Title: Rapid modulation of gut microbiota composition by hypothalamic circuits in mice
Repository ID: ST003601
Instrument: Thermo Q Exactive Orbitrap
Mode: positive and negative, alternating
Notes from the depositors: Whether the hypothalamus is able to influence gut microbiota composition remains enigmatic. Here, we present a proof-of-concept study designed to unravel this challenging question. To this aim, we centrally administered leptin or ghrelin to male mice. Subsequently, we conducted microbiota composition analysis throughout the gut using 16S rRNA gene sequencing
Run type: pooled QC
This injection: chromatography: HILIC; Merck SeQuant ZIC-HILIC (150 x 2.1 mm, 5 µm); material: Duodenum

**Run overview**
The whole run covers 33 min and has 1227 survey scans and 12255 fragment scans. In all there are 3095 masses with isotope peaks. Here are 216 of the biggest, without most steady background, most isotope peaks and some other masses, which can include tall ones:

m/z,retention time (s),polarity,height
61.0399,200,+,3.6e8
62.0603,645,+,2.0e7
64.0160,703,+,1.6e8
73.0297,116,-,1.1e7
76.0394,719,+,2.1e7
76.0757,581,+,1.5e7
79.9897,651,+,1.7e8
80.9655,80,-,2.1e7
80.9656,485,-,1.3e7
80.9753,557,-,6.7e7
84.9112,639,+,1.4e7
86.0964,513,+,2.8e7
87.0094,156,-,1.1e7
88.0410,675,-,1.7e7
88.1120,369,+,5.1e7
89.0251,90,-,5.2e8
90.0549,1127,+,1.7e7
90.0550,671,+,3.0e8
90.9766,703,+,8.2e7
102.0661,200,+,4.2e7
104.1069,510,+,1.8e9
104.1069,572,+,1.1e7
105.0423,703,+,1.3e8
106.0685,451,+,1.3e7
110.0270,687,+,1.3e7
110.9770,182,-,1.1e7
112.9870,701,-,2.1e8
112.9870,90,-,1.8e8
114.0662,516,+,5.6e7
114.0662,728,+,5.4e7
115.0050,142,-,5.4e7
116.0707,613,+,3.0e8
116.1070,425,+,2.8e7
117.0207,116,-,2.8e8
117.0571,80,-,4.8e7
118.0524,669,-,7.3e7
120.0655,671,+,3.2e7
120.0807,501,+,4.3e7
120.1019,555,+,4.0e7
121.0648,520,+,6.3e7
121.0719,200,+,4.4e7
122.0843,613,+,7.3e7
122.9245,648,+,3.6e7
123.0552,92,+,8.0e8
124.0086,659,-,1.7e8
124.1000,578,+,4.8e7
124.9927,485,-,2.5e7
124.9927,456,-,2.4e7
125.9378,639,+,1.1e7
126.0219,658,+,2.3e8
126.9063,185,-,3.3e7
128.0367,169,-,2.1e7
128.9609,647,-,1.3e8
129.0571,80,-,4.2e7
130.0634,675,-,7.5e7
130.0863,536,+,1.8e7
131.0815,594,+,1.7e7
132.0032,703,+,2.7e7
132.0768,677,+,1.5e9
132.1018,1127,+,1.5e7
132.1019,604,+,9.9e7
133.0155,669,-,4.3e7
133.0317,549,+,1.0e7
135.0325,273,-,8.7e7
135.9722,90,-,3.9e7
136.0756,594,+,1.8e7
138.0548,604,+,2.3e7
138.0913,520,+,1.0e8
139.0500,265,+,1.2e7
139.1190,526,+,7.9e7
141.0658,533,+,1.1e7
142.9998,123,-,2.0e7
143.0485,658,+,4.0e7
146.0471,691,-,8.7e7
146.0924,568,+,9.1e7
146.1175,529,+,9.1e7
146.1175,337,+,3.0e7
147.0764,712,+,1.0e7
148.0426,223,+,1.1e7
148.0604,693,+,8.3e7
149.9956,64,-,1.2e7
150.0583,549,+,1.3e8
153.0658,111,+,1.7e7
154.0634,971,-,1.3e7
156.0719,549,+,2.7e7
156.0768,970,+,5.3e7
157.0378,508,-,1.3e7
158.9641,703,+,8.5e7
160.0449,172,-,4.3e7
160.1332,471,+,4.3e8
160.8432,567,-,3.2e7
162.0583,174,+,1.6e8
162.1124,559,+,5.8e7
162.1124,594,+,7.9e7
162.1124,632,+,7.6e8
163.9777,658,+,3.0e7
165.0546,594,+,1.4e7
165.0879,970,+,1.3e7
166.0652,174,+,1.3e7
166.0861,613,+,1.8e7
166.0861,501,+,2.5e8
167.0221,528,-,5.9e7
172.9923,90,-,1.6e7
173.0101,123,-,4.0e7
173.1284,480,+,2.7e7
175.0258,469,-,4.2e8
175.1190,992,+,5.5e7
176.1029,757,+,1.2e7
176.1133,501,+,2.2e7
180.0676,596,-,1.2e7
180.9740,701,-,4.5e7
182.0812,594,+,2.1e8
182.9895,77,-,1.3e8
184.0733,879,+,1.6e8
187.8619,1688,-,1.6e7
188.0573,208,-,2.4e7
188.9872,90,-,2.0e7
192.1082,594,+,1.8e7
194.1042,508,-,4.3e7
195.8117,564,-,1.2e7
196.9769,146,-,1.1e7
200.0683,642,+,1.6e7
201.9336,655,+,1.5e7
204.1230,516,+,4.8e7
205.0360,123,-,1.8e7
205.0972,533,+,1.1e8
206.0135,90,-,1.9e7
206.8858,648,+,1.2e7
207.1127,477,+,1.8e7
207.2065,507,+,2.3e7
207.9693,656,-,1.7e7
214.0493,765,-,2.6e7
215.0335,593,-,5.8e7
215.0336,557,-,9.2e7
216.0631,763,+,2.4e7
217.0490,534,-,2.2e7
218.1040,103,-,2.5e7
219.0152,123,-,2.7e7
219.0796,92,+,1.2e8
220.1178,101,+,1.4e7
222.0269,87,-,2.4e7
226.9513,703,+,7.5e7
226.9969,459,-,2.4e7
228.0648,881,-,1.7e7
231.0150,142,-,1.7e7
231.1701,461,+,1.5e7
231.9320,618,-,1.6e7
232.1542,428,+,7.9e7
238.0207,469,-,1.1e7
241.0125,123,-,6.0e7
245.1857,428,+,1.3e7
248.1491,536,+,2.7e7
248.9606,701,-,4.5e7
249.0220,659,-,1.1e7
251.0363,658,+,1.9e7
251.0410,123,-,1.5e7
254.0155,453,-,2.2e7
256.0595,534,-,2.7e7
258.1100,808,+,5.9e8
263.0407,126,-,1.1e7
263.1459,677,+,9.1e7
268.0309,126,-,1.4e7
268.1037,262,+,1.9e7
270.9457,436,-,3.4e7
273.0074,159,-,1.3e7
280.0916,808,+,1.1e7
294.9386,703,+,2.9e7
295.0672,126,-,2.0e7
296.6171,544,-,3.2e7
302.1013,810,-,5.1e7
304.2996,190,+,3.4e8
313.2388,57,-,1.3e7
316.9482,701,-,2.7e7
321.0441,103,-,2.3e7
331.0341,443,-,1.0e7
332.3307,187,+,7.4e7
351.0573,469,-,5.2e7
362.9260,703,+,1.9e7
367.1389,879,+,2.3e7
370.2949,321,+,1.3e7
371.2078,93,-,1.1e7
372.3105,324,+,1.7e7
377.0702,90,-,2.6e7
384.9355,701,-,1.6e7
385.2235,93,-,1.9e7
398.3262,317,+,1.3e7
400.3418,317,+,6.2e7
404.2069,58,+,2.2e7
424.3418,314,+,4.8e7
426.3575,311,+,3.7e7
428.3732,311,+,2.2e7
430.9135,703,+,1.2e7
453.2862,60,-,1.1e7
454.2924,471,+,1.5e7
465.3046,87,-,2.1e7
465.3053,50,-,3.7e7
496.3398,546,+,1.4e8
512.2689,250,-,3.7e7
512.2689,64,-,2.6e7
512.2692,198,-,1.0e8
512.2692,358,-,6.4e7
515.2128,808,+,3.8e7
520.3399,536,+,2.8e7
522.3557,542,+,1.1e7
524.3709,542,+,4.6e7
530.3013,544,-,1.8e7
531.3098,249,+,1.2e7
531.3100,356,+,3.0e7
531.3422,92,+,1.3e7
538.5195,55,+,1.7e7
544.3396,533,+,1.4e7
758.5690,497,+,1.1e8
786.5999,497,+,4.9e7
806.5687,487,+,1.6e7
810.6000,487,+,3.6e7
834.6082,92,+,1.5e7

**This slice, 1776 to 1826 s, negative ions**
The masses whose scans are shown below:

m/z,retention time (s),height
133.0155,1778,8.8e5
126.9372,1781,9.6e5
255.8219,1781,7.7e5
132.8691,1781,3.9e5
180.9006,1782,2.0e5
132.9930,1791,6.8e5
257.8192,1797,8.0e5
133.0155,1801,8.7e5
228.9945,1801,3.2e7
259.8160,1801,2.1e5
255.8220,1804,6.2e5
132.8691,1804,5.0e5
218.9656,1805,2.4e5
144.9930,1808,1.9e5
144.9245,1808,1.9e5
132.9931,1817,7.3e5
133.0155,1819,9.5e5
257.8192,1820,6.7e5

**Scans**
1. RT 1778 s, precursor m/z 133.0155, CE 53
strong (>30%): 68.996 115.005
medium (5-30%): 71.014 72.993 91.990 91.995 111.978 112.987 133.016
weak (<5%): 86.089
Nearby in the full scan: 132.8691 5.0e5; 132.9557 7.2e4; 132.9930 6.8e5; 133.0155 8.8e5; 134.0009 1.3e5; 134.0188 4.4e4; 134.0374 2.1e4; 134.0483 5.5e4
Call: Ion formula probably C5HN4O-. A better scan would help confirm this. Much of the strong signal is not assigned to this ion. The spectrum may be mixed.

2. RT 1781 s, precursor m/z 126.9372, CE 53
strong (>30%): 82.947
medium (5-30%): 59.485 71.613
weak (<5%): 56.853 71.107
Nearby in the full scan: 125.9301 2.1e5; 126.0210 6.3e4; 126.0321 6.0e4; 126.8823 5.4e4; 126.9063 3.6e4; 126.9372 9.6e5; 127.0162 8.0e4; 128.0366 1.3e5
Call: Likely inorganic or metal-containing ion. A better scan would help confirm this.

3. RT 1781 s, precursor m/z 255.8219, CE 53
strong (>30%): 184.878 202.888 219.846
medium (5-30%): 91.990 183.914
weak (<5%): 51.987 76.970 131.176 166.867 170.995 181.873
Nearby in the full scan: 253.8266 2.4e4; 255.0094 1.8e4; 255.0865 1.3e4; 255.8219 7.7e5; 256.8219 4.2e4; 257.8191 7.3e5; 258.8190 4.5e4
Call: Likely inorganic or metal-containing ion.

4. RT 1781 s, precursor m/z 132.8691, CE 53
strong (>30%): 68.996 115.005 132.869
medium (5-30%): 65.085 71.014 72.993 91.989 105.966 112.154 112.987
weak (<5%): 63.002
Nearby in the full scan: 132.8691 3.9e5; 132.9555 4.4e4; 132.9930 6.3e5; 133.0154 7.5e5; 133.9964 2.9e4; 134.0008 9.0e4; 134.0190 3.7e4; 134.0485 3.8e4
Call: Unknown. The spectrum may be mixed.

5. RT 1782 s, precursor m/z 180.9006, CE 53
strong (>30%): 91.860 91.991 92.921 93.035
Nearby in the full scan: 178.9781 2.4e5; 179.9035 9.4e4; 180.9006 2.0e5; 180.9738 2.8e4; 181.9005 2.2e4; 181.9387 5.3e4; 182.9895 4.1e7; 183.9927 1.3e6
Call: Likely inorganic or metal-containing ion. A better scan would help confirm this.

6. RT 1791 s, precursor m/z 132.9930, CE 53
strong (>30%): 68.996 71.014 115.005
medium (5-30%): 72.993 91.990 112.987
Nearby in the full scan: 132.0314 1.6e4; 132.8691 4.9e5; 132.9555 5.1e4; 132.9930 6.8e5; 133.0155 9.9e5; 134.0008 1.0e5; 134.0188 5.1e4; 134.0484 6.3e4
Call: By mass alone: 71.014 C3H3O2-. The spectrum may be mixed.

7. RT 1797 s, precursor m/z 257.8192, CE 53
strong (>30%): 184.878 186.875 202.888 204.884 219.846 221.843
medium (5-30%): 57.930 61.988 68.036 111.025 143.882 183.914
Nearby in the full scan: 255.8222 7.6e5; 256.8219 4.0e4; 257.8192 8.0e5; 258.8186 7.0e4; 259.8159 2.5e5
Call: Likely inorganic or metal-containing ion.

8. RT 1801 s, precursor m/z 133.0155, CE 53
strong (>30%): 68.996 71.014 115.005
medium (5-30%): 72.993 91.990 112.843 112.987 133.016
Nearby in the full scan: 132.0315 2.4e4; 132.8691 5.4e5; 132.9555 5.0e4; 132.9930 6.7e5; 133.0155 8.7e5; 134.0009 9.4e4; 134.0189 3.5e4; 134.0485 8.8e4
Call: Ion formula probably C5HN4O-. A better scan would help confirm this. Much of the strong signal is not assigned to this ion. The spectrum may be mixed.

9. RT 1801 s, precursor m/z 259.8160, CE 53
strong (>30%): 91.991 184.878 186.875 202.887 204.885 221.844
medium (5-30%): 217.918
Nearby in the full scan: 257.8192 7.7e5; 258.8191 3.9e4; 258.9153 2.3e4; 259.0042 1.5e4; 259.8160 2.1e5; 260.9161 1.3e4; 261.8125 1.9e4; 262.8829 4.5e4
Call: Likely inorganic or metal-containing ion.

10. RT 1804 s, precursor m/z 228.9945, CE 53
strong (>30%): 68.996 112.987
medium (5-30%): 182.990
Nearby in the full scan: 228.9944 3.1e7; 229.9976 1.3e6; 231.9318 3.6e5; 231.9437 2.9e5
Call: Ion formula C4H3F6O4-; adduct and structure open. Class: Organooxygen compounds.
Peak formulas, by exact mass: 68.996: CF3-; 182.990: C3HF6O2- (loss of CH2O2)

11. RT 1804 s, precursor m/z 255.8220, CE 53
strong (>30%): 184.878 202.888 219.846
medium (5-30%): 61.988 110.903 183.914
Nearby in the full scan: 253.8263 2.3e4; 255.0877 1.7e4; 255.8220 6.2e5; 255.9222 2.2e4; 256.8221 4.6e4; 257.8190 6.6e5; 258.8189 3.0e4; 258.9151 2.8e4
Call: Likely inorganic or metal-containing ion.

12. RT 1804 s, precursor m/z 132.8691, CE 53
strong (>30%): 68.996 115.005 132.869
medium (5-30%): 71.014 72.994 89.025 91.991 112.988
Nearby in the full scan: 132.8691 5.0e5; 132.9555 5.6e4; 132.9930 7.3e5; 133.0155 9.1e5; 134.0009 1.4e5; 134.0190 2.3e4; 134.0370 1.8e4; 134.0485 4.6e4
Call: No confident match or formula. The spectrum may be mixed.

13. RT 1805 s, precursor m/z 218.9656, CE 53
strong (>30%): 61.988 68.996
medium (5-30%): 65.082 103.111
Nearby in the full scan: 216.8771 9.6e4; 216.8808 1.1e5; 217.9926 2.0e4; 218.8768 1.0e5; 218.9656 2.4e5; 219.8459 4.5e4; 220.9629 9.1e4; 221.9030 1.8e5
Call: Ion formula probably C3H2ClF6O2-. A better scan would help confirm this. Much of the strong signal is not assigned to this ion.

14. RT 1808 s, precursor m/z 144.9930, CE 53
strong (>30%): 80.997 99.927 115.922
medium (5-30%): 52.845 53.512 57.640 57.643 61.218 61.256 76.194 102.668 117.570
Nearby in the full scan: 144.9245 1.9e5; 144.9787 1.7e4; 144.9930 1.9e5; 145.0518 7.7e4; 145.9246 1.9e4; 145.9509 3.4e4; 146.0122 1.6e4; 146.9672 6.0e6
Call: Likely inorganic or metal-containing ion. The spectrum may be mixed.

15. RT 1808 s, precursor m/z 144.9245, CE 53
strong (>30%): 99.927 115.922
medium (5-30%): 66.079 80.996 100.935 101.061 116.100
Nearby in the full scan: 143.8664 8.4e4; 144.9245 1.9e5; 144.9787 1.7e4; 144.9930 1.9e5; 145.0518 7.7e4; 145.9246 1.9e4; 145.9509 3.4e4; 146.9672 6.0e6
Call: Likely inorganic or metal-containing ion. The spectrum may be mixed.

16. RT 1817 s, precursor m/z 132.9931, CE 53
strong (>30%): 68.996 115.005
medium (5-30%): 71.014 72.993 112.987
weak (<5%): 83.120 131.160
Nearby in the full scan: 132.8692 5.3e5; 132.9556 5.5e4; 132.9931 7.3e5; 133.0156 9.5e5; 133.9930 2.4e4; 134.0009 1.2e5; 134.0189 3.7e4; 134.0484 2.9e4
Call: By mass alone: 71.014 C3H3O2-. The spectrum may be mixed.

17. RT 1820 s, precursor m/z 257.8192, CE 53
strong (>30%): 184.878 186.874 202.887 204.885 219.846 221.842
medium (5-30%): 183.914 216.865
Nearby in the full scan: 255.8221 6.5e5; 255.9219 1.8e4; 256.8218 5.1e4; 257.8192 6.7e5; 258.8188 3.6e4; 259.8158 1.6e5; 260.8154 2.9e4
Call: Likely inorganic or metal-containing ion.

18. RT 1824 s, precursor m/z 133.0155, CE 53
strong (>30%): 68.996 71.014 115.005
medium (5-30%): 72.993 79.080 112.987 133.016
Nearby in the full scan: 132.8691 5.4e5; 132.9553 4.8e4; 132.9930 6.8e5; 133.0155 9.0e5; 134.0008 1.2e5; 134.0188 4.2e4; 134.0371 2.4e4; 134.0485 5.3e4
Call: Ion formula probably C5HN4O-. A better scan would help confirm this. The spectrum may be mixed.

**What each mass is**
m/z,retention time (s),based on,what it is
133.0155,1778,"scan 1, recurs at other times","tentatively C5HN4O- (the spectrum may be mixed) (perhaps background, or a peak's tail)"
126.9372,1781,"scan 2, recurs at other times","probably an inorganic or metal-containing ion (perhaps background, or a peak's tail)"
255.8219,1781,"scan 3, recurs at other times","probably an inorganic or metal-containing ion (perhaps background, or a peak's tail)"
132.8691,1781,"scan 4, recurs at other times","unknown (perhaps background, or a peak's tail)"
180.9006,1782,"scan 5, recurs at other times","probably an inorganic or metal-containing ion (perhaps background, or a peak's tail)"
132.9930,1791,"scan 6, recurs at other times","unknown (perhaps background, or a peak's tail)"
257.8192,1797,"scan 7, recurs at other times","probably an inorganic or metal-containing ion (perhaps background, or a peak's tail)"
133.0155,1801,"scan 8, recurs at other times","tentatively C5HN4O- (the spectrum may be mixed) (perhaps background, or a peak's tail)"
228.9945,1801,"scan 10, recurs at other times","C4H3F6O4- (perhaps background, or a peak's tail)"
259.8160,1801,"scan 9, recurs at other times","probably an inorganic or metal-containing ion (perhaps background, or a peak's tail)"
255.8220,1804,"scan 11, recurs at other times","probably an inorganic or metal-containing ion (perhaps background, or a peak's tail)"
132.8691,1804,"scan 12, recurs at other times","unknown (perhaps background, or a peak's tail)"
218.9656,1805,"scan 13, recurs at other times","tentatively C3H2ClF6O2- (the spectrum may be mixed) (perhaps background, or a peak's tail)"
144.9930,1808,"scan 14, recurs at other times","probably an inorganic or metal-containing ion (perhaps background, or a peak's tail)"
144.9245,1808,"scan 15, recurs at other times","probably an inorganic or metal-containing ion (perhaps background, or a peak's tail)"
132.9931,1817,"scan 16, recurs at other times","unknown (perhaps background, or a peak's tail)"
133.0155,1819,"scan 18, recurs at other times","tentatively C5HN4O- (the spectrum may be mixed) (perhaps background, or a peak's tail)"
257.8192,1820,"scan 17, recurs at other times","probably an inorganic or metal-containing ion (perhaps background, or a peak's tail)"